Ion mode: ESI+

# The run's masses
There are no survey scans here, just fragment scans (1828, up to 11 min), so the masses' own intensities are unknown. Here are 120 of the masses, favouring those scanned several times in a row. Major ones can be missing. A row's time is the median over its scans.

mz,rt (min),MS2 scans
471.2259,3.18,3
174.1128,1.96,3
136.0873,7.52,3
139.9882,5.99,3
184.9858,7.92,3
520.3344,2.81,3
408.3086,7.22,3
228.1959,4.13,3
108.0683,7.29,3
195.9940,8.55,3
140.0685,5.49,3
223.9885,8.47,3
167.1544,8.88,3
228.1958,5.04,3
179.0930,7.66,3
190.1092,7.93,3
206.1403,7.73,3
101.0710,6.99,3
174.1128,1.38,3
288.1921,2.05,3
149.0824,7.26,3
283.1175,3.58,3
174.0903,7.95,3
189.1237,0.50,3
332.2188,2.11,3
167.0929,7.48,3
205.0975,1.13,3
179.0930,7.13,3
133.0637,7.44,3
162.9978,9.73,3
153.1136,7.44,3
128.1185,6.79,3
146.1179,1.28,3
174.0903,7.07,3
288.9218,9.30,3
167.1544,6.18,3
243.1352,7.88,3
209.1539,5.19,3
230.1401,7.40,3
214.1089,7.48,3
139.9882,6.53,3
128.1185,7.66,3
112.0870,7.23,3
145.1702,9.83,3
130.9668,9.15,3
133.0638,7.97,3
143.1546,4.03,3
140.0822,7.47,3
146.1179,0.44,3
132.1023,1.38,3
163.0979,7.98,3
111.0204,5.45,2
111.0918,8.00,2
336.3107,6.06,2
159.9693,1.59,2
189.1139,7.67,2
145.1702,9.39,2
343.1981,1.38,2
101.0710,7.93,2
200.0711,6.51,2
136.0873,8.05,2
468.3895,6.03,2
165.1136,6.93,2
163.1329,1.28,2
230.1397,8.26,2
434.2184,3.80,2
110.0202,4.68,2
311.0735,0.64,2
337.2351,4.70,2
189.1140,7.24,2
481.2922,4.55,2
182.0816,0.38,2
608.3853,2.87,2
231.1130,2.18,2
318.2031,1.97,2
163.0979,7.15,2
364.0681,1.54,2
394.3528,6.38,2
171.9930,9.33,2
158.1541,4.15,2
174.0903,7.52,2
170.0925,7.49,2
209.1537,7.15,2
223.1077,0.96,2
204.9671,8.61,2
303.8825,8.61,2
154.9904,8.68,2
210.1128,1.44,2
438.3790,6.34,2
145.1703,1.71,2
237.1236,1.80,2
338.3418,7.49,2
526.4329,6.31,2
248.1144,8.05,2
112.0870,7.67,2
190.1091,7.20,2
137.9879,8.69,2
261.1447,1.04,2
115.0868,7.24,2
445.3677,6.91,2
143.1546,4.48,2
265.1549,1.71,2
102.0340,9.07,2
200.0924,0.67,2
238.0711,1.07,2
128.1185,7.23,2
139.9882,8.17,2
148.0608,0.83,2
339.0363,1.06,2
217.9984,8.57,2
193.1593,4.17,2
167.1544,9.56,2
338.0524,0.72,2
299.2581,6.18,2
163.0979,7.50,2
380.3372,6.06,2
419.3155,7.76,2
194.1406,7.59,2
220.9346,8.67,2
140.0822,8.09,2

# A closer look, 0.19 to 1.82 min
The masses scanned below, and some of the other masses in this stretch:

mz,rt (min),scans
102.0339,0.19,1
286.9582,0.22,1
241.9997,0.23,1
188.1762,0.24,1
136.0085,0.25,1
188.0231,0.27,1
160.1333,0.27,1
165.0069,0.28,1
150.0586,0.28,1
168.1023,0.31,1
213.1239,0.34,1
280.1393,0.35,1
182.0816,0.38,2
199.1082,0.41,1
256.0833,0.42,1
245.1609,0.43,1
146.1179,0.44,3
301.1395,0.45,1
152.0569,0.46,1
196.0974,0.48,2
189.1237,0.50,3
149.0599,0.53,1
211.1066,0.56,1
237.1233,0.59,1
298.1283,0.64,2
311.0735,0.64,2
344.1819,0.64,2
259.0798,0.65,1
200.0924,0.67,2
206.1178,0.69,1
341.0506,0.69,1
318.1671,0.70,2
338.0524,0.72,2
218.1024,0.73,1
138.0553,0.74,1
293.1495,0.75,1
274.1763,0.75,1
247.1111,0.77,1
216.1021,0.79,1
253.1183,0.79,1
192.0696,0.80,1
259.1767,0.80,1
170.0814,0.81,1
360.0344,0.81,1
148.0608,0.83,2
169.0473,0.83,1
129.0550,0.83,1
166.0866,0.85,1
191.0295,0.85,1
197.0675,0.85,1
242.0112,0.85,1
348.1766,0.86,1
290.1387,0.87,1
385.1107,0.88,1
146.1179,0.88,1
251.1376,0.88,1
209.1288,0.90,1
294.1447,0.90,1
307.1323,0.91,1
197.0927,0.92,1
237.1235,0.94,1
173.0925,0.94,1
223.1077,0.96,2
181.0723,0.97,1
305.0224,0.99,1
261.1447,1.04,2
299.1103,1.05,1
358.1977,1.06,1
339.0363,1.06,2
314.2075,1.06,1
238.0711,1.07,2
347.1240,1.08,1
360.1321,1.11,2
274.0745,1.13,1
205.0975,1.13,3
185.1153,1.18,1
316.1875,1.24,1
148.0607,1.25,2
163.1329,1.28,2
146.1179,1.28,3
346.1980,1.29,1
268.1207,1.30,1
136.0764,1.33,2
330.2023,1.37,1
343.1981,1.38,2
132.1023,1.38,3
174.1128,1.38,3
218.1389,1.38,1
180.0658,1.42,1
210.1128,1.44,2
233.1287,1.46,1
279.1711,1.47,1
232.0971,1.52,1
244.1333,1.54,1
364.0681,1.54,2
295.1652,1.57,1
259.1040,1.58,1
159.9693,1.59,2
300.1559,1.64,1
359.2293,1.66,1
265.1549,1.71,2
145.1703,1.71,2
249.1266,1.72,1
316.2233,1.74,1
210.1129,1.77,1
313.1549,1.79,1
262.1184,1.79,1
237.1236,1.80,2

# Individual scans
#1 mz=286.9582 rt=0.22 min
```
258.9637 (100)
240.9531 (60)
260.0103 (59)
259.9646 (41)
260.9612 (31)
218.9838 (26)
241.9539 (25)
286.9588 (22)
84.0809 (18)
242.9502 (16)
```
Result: Reads as inorganic or metal-containing ion. Confidence 0.80.

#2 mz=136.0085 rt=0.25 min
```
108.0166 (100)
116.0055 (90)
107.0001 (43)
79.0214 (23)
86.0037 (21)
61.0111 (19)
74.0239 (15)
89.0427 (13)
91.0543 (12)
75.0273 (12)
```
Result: Small ions: 74.0239 C2H4NO2+.

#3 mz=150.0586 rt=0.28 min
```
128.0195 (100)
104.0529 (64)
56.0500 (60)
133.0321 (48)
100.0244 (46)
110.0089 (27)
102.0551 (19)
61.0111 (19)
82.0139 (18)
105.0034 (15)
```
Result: C5H11NO2S, seen as [M+H]+; assigned to Methionine, CSCCC(N)C(=O)O. Some main peaks are unassigned, so the spectrum may be mixed.

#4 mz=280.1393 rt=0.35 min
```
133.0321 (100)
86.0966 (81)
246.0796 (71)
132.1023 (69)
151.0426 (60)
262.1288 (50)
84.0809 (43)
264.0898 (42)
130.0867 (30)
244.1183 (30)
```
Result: Best ion formula, uncertain: C11H22NO7+. Confidence 0.54.
Assigned peaks: 262.1288 C11H20NO6+; 244.1183 C11H18NO5+; 132.1023 C6H14NO2+; 130.0867 C6H12NO2+; 86.0966 C5H12N+; 84.0809 C5H10N+
Chance of each structure for C11H21NO7 [M+H]+: CC(C)C(NC(C=O)C(O)C(O)C(O)CO)C(=O)O 0.23; CC(C)C(NCC(=O)C(O)C(O)C(O)CO)C(=O)O 0.07; N-(1-Deoxy-1-fructosyl)valine, CC(C)C(NCC1(O)OC(CO)C(O)C1O)C(=O)O 0.05; none of these 0.65

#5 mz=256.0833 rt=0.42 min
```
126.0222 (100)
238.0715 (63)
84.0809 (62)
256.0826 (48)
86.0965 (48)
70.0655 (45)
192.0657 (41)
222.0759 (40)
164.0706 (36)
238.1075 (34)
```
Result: Small ions: 86.0965 C5H12N+, 84.0809 C5H10N+, 70.0655 C4H8N+. Possible markers: 86.0965 (leucine or isoleucine immonium), 84.0809 (lysine or pipecolate immonium), 70.0655 (proline immonium).

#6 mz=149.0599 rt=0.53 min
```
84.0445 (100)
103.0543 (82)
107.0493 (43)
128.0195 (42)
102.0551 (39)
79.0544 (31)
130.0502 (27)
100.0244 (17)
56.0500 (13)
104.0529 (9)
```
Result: Ion C9H9O2+, likely [M+H]+ of C9H8O2; structure open. Some main peaks are unassigned, so the spectrum may be mixed.

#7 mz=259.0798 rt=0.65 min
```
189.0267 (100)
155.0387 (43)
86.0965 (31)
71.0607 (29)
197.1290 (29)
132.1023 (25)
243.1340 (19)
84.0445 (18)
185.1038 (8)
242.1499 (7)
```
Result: Tentatively N=C(N)CCSCc1csc(N=C(N)N)n1 (C8H14N6S2, [M+H]+). Confidence 0.65. Likely class: Azoles. A better scan would help confirm this.
Assigned peaks: 189.0267 C5H9N4S2+; 155.0387 C5H7N4S+; 86.0965 C5H12N+; 71.0607 C3H7N2+
Chance of each structure for C8H14N6S2 [M+H]+: N=C(N)CCSCc1csc(N=C(N)N)n1 0.65; none of these 0.35

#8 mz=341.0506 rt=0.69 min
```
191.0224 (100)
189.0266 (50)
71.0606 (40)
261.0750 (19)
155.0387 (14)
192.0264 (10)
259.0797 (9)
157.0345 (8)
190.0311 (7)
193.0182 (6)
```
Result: Candidate ion formulas, none certain: C15H12ClF2N2O3+ 0.35. Small ions: 71.0606 C3H7N2+.

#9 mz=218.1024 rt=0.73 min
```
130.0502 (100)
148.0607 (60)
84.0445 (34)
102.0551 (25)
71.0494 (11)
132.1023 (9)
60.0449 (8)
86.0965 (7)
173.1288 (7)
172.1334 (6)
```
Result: Ion C9H16NO5+, likely [M+H]+ of C9H15NO5; structure open. Confidence 0.97. Likely class: Carboxylic acids and derivatives.
Assigned peaks: 148.0607 C5H10NO4+; 132.1023 C6H14NO2+; 130.0502 C5H8NO3+; 102.0551 C4H8NO2+; 86.0965 C5H12N+; 84.0445 C4H6NO+; 71.0494 C4H7O+; 60.0449 C2H6NO+
Chance of each structure for C9H15NO5 [M+H]+: 2-(butanoylamino)pentanedioic acid, CCCC(=O)NC(CCC(=O)O)C(=O)O 0.43; none of these 0.57

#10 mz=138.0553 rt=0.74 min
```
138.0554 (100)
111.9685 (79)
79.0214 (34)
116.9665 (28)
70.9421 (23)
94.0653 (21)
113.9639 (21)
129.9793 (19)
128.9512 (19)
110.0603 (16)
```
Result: Best ion formula, uncertain: C7H8NO2+. Some main peaks are unassigned, so the spectrum may be mixed.

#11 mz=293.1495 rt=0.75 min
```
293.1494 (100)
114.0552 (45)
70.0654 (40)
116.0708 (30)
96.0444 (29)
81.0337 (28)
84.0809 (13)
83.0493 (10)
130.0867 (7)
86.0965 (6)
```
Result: Best ion formula, uncertain: C15H21N2O4+. This ion alone may not settle the call. Confidence 0.57.
Assigned peaks: 293.1494 C15H21N2O4+ precursor; 130.0867 C6H12NO2+; 116.0708 C5H10NO2+; 114.0552 C5H8NO2+; 96.0444 C5H6NO+; 86.0965 C5H12N+; 84.0809 C5H10N+; 83.0493 C5H7O+; 81.0337 C5H5O+; 70.0654 C4H8N+

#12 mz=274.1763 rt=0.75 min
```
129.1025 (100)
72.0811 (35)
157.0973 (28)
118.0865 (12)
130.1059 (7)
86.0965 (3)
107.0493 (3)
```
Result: Ion C12H24N3O4+, likely [M+H]+ of C12H23N3O4; structure open. Confidence 0.99.
Assigned peaks: 157.0973 C7H13N2O2+; 129.1025 C6H13N2O+; 118.0865 C5H12NO2+; 72.0811 C4H10N+
Chance of each structure for C12H23N3O4 [M+H]+: Gly-Val-Val, CC(C)C(NC(=O)C(NC(=O)CN)C(C)C)C(=O)O 0.45; Val-Gly-Val, CC(C)C(N)C(=O)NCC(=O)NC(C(=O)O)C(C)C 0.05; none of these 0.50

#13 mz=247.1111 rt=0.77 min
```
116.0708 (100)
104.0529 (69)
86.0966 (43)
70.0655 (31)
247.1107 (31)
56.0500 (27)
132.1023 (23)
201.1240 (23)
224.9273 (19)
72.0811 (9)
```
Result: Tentatively Methionylproline, CSCCC(N)C(=O)N1CCCC1C(=O)O or a related isomer (C10H18N2O3S, [M+H]+). Confidence 0.69. Likely class: Carboxylic acids and derivatives.
Assigned peaks: 247.1107 C10H19N2O3S+ precursor; 201.1240 C9H17N2O3+; 132.1023 C6H14NO2+; 116.0708 C5H10NO2+; 104.0529 C4H10NS+; 86.0966 C5H12N+; 72.0811 C4H10N+; 70.0655 C4H8N+; 56.0500 C3H6N+

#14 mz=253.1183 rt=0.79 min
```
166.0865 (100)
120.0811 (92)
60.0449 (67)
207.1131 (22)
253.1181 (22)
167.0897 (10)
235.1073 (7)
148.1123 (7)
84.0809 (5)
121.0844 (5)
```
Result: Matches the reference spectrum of Ser-phe. Formula C12H16N2O4, ion [M+H]+, structure c1ccccc1CC(NC(=O)C(N)CO)C(=O)O. Compound class: Carboxylic acids and derivatives.
Assigned peaks: 253.1181 C12H17N2O4+ precursor; 235.1073 C12H15N2O3+; 207.1131 C11H15N2O2+; 166.0865 C9H12NO2+ (*NC(Cc1ccccc1)C(=O)O); 120.0811 C8H10N+ phenylalanine immonium; 84.0809 C5H10N+; 60.0449 C2H6NO+

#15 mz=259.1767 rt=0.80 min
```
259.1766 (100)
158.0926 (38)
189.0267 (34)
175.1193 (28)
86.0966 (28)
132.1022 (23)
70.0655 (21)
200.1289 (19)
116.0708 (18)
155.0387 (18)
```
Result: Ion C11H23N4O3+, likely [M+H]+ of C11H22N4O3; structure open. Confidence 0.91. Likely class: Carboxylic acids and derivatives.
Assigned peaks: 259.1766 C11H23N4O3+ precursor; 200.1289 C10H18NO3+; 175.1193 C6H15N4O2+; 158.0926 C6H12N3O2+; 132.1022 C6H14NO2+; 116.0708 C5H10NO2+; 86.0966 C5H12N+; 70.0655 C4H8N+
Chance of each structure for C11H22N4O3 [M+H]+: Arg-C5:0, CCCCC(=O)NC(CCCNC(=N)N)C(=O)O (in silico) 0.06; CC(C)CC(=O)NC(CCCNC(=N)N)C(=O)O (in silico) 0.06; none of these 0.88

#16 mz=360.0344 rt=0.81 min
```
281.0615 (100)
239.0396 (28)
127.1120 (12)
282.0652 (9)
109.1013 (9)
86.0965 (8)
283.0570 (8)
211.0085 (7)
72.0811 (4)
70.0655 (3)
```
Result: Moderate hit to famotidine, NC(N)=Nc1nc(CSCCC(N)=NS(N)(=O)=O)cs1; C8H15N7O2S3 as [M+Na]+. The formula is firmer than the structure. (Organoheterocyclic compounds / Azoles).
Assigned peaks: 281.0615 C8H14N6NaS2+; 239.0396 C7H12N4NaS2+; 211.0085 C5H8N4NaS2+

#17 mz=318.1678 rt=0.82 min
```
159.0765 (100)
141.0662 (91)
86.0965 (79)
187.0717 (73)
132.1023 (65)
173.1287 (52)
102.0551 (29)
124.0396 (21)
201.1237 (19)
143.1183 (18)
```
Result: Small ions: 173.1287 C8H17N2O2+, 159.0765 C6H11N2O3+, 143.1183 C7H15N2O+, 141.0662 C6H9N2O2+, 132.1023 C6H14NO2+, 124.0396 C6H6NO2+, 102.0551 C4H8NO2+, 86.0965 C5H12N+. Possible markers: 86.0965 (leucine or isoleucine immonium).

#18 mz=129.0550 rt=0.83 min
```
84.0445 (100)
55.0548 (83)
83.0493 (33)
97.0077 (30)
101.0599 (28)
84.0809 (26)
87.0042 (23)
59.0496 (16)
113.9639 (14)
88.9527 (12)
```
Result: Mass differences fit CO to 101.0599, CH2O2 to 83.0493, C2H2O3 to 55.0548. Small ions: 101.0599 C5H9O2+, 84.0445 C4H6NO+, 83.0493 C5H7O+, 59.0496 C3H7O+, 55.0548 C4H7+. Possible markers: 84.0445 (glutamate or glutamine fragment).

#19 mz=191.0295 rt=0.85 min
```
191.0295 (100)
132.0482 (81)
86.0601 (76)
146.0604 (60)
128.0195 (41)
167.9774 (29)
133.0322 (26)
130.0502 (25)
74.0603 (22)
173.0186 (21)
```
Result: Mass differences fit H2O to 173.0186.

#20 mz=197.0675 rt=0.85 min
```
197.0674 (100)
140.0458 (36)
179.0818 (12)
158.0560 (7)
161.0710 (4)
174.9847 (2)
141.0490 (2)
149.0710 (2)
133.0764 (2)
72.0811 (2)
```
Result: Ion C7H9N4O3+, likely [M+H]+ of C7H8N4O3; structure open. Confidence 0.95.
Assigned peaks: 197.0674 C7H9N4O3+ precursor; 158.0560 C5H8N3O3+; 140.0458 C5H6N3O2+
Chance of each structure for C7H8N4O3 [M+H]+: 1,7-dimethyluric acid, Cn1c(=O)[nH]c2[nH]c(=O)n(C)c2c1=O 0.27; 1,9-dimethyluric acid, Cn1c(=O)[nH]c2c([nH]c(=O)n2C)c1=O 0.04; 1,3-dimethyluric acid, Cn1c(=O)c2[nH]c(=O)[nH]c2n(C)c1=O 0.04; none of these 0.65

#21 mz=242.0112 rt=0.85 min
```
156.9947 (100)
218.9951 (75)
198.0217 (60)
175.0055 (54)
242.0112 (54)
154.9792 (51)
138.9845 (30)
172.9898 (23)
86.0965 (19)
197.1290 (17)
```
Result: Reads as iron adduct ion (FeC8H12NO4+). Confidence 0.91.

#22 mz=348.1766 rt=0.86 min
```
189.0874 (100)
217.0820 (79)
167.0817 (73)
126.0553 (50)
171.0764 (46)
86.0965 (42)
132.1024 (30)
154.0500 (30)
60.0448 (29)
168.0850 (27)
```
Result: Ion C14H26N3O7+, likely [M+H]+ of C14H25N3O7; structure open. Confidence 0.99.
Assigned peaks: 217.0820 C8H13N2O5+; 189.0874 C7H13N2O4+; 171.0764 C7H11N2O3+; 167.0817 C8H11N2O2+; 154.0500 C7H8NO3+; 132.1024 C6H14NO2+; 126.0553 C6H8NO2+; 86.0965 C5H12N+; 60.0448 C2H6NO+

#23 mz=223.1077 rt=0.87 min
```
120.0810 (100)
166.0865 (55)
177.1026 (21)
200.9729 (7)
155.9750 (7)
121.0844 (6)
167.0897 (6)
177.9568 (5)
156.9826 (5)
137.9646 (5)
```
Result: C11H14N2O3, seen as [M+H]+. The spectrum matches Glycyl-L-phenylalanine, NCC(=O)NC(Cc1ccccc1)C(=O)O (MSI level 2).
Assigned peaks: 177.1026 C10H13N2O+; 166.0865 C9H12NO2+ (*NC(Cc1ccccc1)C(=O)O); 120.0810 C8H10N+ phenylalanine immonium

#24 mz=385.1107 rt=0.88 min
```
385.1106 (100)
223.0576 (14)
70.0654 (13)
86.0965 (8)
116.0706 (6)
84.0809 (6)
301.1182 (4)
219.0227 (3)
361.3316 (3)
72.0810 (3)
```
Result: Mass differences fit C6H10O5 to 223.0576. Small ions: 116.0706 C5H10NO2+, 86.0965 C5H12N+, 84.0809 C5H10N+, 72.0810 C4H10N+, 70.0654 C4H8N+. Possible markers: 86.0965 (leucine or isoleucine immonium), 84.0809 (lysine or pipecolate immonium), 70.0654 (proline immonium).

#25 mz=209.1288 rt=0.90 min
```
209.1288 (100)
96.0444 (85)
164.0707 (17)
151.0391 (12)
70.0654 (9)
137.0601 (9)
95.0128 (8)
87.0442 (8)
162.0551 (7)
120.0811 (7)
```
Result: Composition C11H17N2O2+; not identified further. May be an in-source fragment. Confidence 0.98.
Assigned peaks: 209.1288 C11H17N2O2+ precursor; 164.0707 C9H10NO2+; 137.0601 C8H9O2+; 120.0811 C8H10N+; 96.0444 C5H6NO+; 95.0128 C5H3O2+; 87.0442 C4H7O2+; 70.0654 C4H8N+

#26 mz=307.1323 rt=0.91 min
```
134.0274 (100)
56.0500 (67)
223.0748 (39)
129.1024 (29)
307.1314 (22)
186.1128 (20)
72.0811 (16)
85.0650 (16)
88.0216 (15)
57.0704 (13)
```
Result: [M+H]+ of C12H22N2O5S; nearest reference CCCCC(=O)NC(CCSCC(N)C(=O)O)C(=O)O, or a close isomer.
Assigned peaks: 307.1314 C12H23N2O5S+ precursor; 223.0748 C7H15N2O4S+; 186.1128 C9H16NO3+; 134.0274 C4H8NO2S+; 129.1024 C6H13N2O+; 88.0216 C3H6NS+; 85.0650 C5H9O+; 72.0811 C4H10N+; 57.0704 C4H9+; 56.0500 C3H6N+

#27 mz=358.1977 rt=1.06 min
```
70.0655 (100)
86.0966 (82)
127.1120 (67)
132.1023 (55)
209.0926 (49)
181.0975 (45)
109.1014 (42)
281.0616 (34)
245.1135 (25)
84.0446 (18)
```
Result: Ion C16H28N3O6+, likely [M+H]+ of C16H27N3O6; structure open. Confidence 0.94. Likely class: Carboxylic acids and derivatives.
Assigned peaks: 245.1135 C10H17N2O5+; 209.0926 C10H13N2O3+; 181.0975 C9H13N2O2+; 132.1023 C6H14NO2+; 127.1120 C8H15O+; 109.1014 C8H13+; 86.0966 C5H12N+; 84.0446 C4H6NO+; 70.0655 C4H8N+
Chance of each structure for C16H27N3O6 [M+H]+: Glu-Leu-Pro, CC(C)CC(NC(=O)C(N)CCC(=O)O)C(=O)N1CCCC1C(=O)O 0.06; Glu-Ile-Pro, CCC(C)C(NC(=O)C(N)CCC(=O)O)C(=O)N1CCCC1C(=O)O 0.04; none of these 0.90

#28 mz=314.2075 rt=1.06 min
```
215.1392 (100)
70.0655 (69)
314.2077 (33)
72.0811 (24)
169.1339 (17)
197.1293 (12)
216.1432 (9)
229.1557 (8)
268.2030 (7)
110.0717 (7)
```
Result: Ion C15H28N3O4+, likely [M+H]+ of C15H27N3O4; structure open. Confidence 0.97.
Assigned peaks: 314.2077 C15H28N3O4+ precursor; 268.2030 C14H26N3O2+; 229.1557 C11H21N2O3+; 215.1392 C10H19N2O3+; 197.1293 C10H17N2O2+; 169.1339 C9H17N2O+; 110.0717 C5H8N3+; 72.0811 C4H10N+; 70.0655 C4H8N+
Chance of each structure for C15H27N3O4 [M+H]+: Val-Pro-Val, CC(C)C(N)C(=O)N1CCCC1C(=O)NC(C(=O)O)C(C)C 0.22; Pro-Val-Val, CC(C)C(NC(=O)C(NC(=O)C1CCCN1)C(C)C)C(=O)O 0.08; Val-Val-Pro, CC(C)C(N)C(=O)NC(C(=O)N1CCCC1C(=O)O)C(C)C 0.06; none of these 0.64

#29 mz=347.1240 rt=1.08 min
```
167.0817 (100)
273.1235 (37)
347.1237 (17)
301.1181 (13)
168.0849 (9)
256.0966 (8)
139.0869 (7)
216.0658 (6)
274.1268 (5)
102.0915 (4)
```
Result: Ion C17H19N2O6+, likely [M+H]+ of C17H18N2O6; structure open. Confidence 0.96.
Assigned peaks: 347.1237 C17H19N2O6+ precursor; 301.1181 C16H17N2O4+; 273.1235 C15H17N2O3+; 256.0966 C15H14NO3+; 216.0658 C12H10NO3+; 167.0817 C8H11N2O2+; 139.0869 C7H11N2O+

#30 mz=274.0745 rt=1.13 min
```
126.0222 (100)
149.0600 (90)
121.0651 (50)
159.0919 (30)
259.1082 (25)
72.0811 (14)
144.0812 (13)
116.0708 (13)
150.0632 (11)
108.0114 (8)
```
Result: Ion C11H16NO5S+, likely [M+H]+ of C11H15NO5S; structure open. Confidence 0.95.
Assigned peaks: 149.0600 C9H9O2+; 144.0812 C10H10N+; 126.0222 C2H8NO3S+; 121.0651 C8H9O+; 116.0708 C5H10NO2+; 108.0114 C2H6NO2S+; 72.0811 C4H10N+
Chance of each structure for C11H15NO5S [M+H]+: O=C(CCc1cccc(O)c1)NCCS(=O)(=O)O (in silico) 0.19; none of these 0.81

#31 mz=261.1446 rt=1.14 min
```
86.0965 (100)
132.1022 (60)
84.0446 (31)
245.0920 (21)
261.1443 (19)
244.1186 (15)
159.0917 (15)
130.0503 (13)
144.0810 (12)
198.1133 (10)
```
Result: Formula C11H20N2O5, ion [M+H]+. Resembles gamma-Glutamylleucine (CC(C)CC(NC(=O)CCC(N)C(=O)O)C(=O)O) but not peak for peak; possibly an isomer. Belongs to Organic acids and derivatives / Carboxylic acids and derivatives.
Assigned peaks: 261.1443 C11H21N2O5+ precursor; 244.1186 C11H18NO5+; 198.1133 C10H16NO3+; 132.1022 C6H14NO2+; 130.0503 C5H8NO3+; 86.0965 C5H12N+; 84.0446 C4H6NO+

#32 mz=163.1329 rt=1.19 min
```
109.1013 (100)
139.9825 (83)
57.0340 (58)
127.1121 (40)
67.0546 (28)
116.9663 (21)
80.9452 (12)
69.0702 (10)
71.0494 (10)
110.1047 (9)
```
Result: Ion C8H19O3+, likely [M+H]+ of C8H18O3; structure open. Confidence 0.97.
Assigned peaks: 127.1121 C8H15O+; 109.1013 C8H13+; 71.0494 C4H7O+; 69.0702 C5H9+; 67.0546 C5H7+; 57.0340 C3H5O+

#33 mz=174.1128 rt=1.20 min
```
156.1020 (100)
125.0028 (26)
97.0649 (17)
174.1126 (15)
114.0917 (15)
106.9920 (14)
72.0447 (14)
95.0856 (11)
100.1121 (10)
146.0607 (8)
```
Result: Ion C8H16NO3+, likely [M+H]+ of C8H15NO3; structure open. Confidence 0.77.
Assigned peaks: 174.1126 C8H16NO3+ precursor; 156.1020 C8H14NO2+; 114.0917 C6H12NO+; 100.1121 C6H14N+; 97.0649 C6H9O+; 95.0856 C7H11+; 72.0447 C3H6NO+

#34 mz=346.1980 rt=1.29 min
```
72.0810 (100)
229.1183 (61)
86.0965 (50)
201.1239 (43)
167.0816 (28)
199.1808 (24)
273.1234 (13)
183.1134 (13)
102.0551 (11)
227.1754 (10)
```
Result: Ion C15H28N3O6+, likely [M+H]+ of C15H27N3O6; structure open. Confidence 0.95.
Assigned peaks: 229.1183 C10H17N2O4+; 227.1754 C12H23N2O2+; 201.1239 C9H17N2O3+; 199.1808 C11H23N2O+; 183.1134 C9H15N2O2+; 167.0816 C8H11N2O2+; 102.0551 C4H8NO2+; 86.0965 C5H12N+; 72.0810 C4H10N+

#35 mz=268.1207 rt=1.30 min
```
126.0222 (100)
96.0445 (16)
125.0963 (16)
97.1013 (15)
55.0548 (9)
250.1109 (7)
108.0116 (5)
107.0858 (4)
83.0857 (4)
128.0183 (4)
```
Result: Ion C10H22NO5S+, likely [M+H]+ of C10H21NO5S; structure open. Confidence 0.94.
Assigned peaks: 250.1109 C10H20NO4S+; 126.0222 C2H8NO3S+; 125.0963 C8H13O+; 108.0116 C2H6NO2S+; 107.0858 C8H11+; 97.1013 C7H13+; 96.0445 C5H6NO+; 55.0548 C4H7+

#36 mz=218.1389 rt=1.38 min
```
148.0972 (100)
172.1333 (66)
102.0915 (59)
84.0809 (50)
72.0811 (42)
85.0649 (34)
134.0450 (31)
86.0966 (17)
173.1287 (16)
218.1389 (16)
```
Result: Composition C10H20NO4+; not identified further. Confidence 1.00. Likely class: Carboxylic acids and derivatives.
Assigned peaks: 218.1389 C10H20NO4+ precursor; 172.1333 C9H18NO2+; 148.0972 C6H14NO3+; 134.0450 C4H8NO4+; 102.0915 C5H12NO+; 86.0966 C5H12N+; 85.0649 C5H9O+; 84.0809 C5H10N+; 72.0811 C4H10N+

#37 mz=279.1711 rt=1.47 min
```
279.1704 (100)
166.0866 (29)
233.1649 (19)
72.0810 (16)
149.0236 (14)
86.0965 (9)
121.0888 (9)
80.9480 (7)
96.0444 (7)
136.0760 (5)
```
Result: Composition C15H23N2O3+; not identified further. Confidence 0.96. Likely class: Carboxylic acids and derivatives.
Assigned peaks: 279.1704 C15H23N2O3+ precursor; 233.1649 C14H21N2O+; 166.0866 C9H12NO2+; 149.0236 C8H5O3+; 136.0760 C8H10NO+; 121.0888 C8H11N+•; 96.0444 C5H6NO+; 86.0965 C5H12N+; 72.0810 C4H10N+
Chance of each structure for C15H22N2O3 [M+H]+: H-Ile-Phe, CCC(C)C(N)C(=O)NC(Cc1ccccc1)C(=O)O 0.07; H-Leu-Phe-OH, CC(C)CC(N)C(=O)NC(Cc1ccccc1)C(=O)O 0.05; none of these 0.88

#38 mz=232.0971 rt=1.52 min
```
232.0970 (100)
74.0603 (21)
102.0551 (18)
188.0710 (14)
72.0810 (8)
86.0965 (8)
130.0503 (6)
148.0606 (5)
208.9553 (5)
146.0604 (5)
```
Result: Composition C13H14NO3+; not identified further. Confidence 0.92.
Assigned peaks: 232.0970 C13H14NO3+ precursor; 188.0710 C11H10NO2+; 146.0604 C9H8NO+; 130.0503 C5H8NO3+; 102.0551 C4H8NO2+; 74.0603 C3H8NO+

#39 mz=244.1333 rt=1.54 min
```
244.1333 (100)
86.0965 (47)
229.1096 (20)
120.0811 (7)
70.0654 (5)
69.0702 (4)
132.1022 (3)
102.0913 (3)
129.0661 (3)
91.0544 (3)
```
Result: Composition C15H18NO2+; not identified further. Confidence 0.99.
Assigned peaks: 244.1333 C15H18NO2+ precursor; 229.1096 C14H15NO2+•; 120.0811 C8H10N+; 102.0913 C5H12NO+; 91.0544 C7H7+; 86.0965 C5H12N+; 70.0654 C4H8N+; 69.0702 C5H9+

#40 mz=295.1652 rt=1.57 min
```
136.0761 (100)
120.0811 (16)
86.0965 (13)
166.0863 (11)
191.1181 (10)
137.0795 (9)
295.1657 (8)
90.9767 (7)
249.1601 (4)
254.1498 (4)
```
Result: H-Tyr-Leu-OH, C15H22N2O4, [M+H]+, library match (level 2). SMILES CC(C)CC(NC(=O)C(N)Cc1ccc(O)cc1)C(=O)O Regioisomers cannot be ruled out by MS2.
Assigned peaks: 295.1657 C15H23N2O4+ precursor; 249.1601 C14H21N2O2+; 166.0863 C9H12NO2+; 136.0761 C8H10NO+; 120.0811 C8H10N+; 86.0965 C5H12N+

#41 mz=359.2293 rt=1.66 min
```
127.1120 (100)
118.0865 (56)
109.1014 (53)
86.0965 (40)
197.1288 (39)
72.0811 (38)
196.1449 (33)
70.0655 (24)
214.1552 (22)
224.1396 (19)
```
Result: Ion C16H31N4O5+, likely [M+H]+ of C16H30N4O5; structure open. Confidence 0.80.
Assigned peaks: 224.1396 C11H18N3O2+; 214.1552 C10H20N3O2+; 197.1288 C10H17N2O2+; 196.1449 C10H18N3O+; 127.1120 C8H15O+; 118.0865 C5H12NO2+; 109.1014 C8H13+; 86.0965 C5H12N+; 72.0811 C4H10N+; 70.0655 C4H8N+

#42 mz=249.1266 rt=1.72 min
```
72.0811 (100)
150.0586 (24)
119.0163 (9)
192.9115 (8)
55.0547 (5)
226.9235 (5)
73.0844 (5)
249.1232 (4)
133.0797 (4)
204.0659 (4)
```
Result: Ion C10H21N2O3S+, likely [M+H]+ of C10H20N2O3S; structure open. Confidence 0.93. Likely class: Carboxylic acids and derivatives.
Assigned peaks: 150.0586 C5H12NO2S+; 133.0797 C5H13N2S+; 119.0163 C4H7O2S+; 72.0811 C4H10N+; 55.0547 C4H7+

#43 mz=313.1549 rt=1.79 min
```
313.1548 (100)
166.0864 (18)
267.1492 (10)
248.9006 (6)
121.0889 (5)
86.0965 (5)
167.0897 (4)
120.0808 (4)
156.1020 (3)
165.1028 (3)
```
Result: Ion C18H21N2O3+, likely [M+H]+ of C18H20N2O3; structure open. Confidence 0.93. Likely class: Carboxylic acids and derivatives.
Assigned peaks: 313.1548 C18H21N2O3+ precursor; 267.1492 C17H19N2O+; 166.0864 C9H12NO2+; 165.1028 C9H13N2O+; 156.1020 C8H14NO2+; 121.0889 C8H11N+•; 120.0808 C8H10N+; 86.0965 C5H12N+
Chance of each structure for C18H20N2O3 [M+H]+: Phe-Phe, NC(Cc1ccccc1)C(=O)NC(Cc1ccccc1)C(=O)O 0.14; none of these 0.86

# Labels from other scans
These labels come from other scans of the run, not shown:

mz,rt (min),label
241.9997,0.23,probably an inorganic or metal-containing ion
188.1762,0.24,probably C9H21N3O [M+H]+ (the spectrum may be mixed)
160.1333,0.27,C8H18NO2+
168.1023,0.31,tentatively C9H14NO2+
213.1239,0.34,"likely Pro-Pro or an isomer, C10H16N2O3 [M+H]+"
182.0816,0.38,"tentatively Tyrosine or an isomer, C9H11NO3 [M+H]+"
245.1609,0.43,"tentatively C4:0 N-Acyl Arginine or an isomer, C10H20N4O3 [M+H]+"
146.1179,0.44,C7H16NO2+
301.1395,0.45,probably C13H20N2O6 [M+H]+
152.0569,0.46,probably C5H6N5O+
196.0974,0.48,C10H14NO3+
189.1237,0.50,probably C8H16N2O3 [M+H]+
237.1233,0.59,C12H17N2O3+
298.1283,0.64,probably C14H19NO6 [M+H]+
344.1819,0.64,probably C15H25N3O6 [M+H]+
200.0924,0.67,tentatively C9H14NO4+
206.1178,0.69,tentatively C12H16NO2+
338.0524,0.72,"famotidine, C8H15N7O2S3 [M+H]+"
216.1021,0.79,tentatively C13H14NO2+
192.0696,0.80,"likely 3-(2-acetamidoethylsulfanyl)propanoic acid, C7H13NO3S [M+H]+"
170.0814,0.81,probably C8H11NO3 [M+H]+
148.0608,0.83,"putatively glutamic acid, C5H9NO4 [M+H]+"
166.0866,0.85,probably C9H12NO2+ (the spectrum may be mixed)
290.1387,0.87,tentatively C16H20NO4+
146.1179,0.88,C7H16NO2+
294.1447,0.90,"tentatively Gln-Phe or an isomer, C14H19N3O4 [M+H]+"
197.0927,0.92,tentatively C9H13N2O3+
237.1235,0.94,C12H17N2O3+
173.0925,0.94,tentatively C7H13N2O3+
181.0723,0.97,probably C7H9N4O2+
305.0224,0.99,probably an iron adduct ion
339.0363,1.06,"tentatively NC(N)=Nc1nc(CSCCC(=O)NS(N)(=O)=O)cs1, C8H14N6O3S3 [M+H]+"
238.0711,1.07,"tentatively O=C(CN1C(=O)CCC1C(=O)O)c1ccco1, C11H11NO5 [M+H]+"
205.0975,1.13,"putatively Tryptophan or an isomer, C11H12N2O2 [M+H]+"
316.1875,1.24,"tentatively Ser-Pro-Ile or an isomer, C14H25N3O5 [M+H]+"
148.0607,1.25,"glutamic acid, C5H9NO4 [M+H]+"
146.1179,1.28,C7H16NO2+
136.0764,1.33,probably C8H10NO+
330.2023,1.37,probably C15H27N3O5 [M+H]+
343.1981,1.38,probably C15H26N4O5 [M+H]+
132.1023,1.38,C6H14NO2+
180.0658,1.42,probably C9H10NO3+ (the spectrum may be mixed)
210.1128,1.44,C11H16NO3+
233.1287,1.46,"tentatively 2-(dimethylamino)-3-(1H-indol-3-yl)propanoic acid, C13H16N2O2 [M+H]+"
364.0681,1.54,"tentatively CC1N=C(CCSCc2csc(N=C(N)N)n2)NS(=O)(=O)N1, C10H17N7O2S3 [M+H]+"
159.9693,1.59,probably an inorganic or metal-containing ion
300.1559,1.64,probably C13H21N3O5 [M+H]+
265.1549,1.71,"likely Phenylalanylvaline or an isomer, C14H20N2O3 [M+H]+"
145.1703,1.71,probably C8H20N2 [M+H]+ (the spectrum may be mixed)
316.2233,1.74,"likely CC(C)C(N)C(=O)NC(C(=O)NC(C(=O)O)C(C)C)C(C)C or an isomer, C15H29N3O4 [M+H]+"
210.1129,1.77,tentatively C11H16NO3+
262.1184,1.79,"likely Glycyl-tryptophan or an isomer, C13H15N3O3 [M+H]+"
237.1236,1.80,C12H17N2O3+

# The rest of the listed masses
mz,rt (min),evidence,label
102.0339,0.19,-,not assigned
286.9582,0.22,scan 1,probably an inorganic or metal-containing ion
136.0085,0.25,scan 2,not assigned
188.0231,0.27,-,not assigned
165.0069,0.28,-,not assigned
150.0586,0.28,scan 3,"likely Methionine, C5H11NO2S [M+H]+ (the spectrum may be mixed)"
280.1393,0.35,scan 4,tentatively C11H22NO7+
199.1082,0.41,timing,probably [M+NH4]+ of the molecule that gives 182.0816 (tentatively Tyrosine or an isomer)
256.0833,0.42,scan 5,not assigned
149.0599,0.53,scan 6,probably C9H8O2 [M+H]+ (the spectrum may be mixed)
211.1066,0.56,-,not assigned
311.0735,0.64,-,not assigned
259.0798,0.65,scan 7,"tentatively N=C(N)CCSCc1csc(N=C(N)N)n1, C8H14N6S2 [M+H]+"
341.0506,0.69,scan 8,not assigned
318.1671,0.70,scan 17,not assigned
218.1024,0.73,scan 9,probably C9H15NO5 [M+H]+
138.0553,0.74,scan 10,tentatively C7H8NO2+ (the spectrum may be mixed)
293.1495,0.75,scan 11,tentatively C15H21N2O4+
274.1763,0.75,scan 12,probably C12H23N3O4 [M+H]+
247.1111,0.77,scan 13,"tentatively Methionylproline or an isomer, C10H18N2O3S [M+H]+"
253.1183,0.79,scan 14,"putatively Ser-phe, C12H16N2O4 [M+H]+"
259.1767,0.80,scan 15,probably C11H22N4O3 [M+H]+
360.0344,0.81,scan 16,"tentatively famotidine or an isomer, C8H15N7O2S3 [M+Na]+"
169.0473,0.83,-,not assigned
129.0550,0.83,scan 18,not assigned
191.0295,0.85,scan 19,not assigned
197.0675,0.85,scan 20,probably C7H8N4O3 [M+H]+
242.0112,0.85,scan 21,probably an iron adduct ion
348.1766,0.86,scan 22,probably C14H25N3O7 [M+H]+
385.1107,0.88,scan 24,not assigned
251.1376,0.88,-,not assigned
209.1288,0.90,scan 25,C11H17N2O2+
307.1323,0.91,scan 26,"tentatively CCCCC(=O)NC(CCSCC(N)C(=O)O)C(=O)O or an isomer, C12H22N2O5S [M+H]+"
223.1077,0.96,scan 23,"putatively Glycyl-L-phenylalanine, C11H14N2O3 [M+H]+"
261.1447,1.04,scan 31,"tentatively gamma-Glutamylleucine or an isomer, C11H20N2O5 [M+H]+"
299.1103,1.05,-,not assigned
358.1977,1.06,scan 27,probably C16H27N3O6 [M+H]+
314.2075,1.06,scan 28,probably C15H27N3O4 [M+H]+
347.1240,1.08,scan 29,probably C17H18N2O6 [M+H]+
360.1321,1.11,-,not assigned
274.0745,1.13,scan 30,probably C11H15NO5S [M+H]+
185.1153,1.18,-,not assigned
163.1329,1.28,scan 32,probably C8H18O3 [M+H]+
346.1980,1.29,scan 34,probably C15H27N3O6 [M+H]+
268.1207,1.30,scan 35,probably C10H21NO5S [M+H]+
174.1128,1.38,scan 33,probably C8H15NO3 [M+H]+
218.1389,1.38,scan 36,C10H20NO4+
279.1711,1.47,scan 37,C15H23N2O3+
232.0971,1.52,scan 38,C13H14NO3+
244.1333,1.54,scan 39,C15H18NO2+
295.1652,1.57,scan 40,"putatively H-Tyr-Leu-OH or an isomer, C15H22N2O4 [M+H]+"
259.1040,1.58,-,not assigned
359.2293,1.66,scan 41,probably C16H30N4O5 [M+H]+
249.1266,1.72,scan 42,probably C10H20N2O3S [M+H]+
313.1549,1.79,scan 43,probably C18H20N2O3 [M+H]+

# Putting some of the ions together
- At 0.38 min, 2 masses probably come from one molecule, tentatively Tyrosine or an isomer (C9H11NO3): 182.0816 [M+H]+ and 199.1082 [M+NH4]+.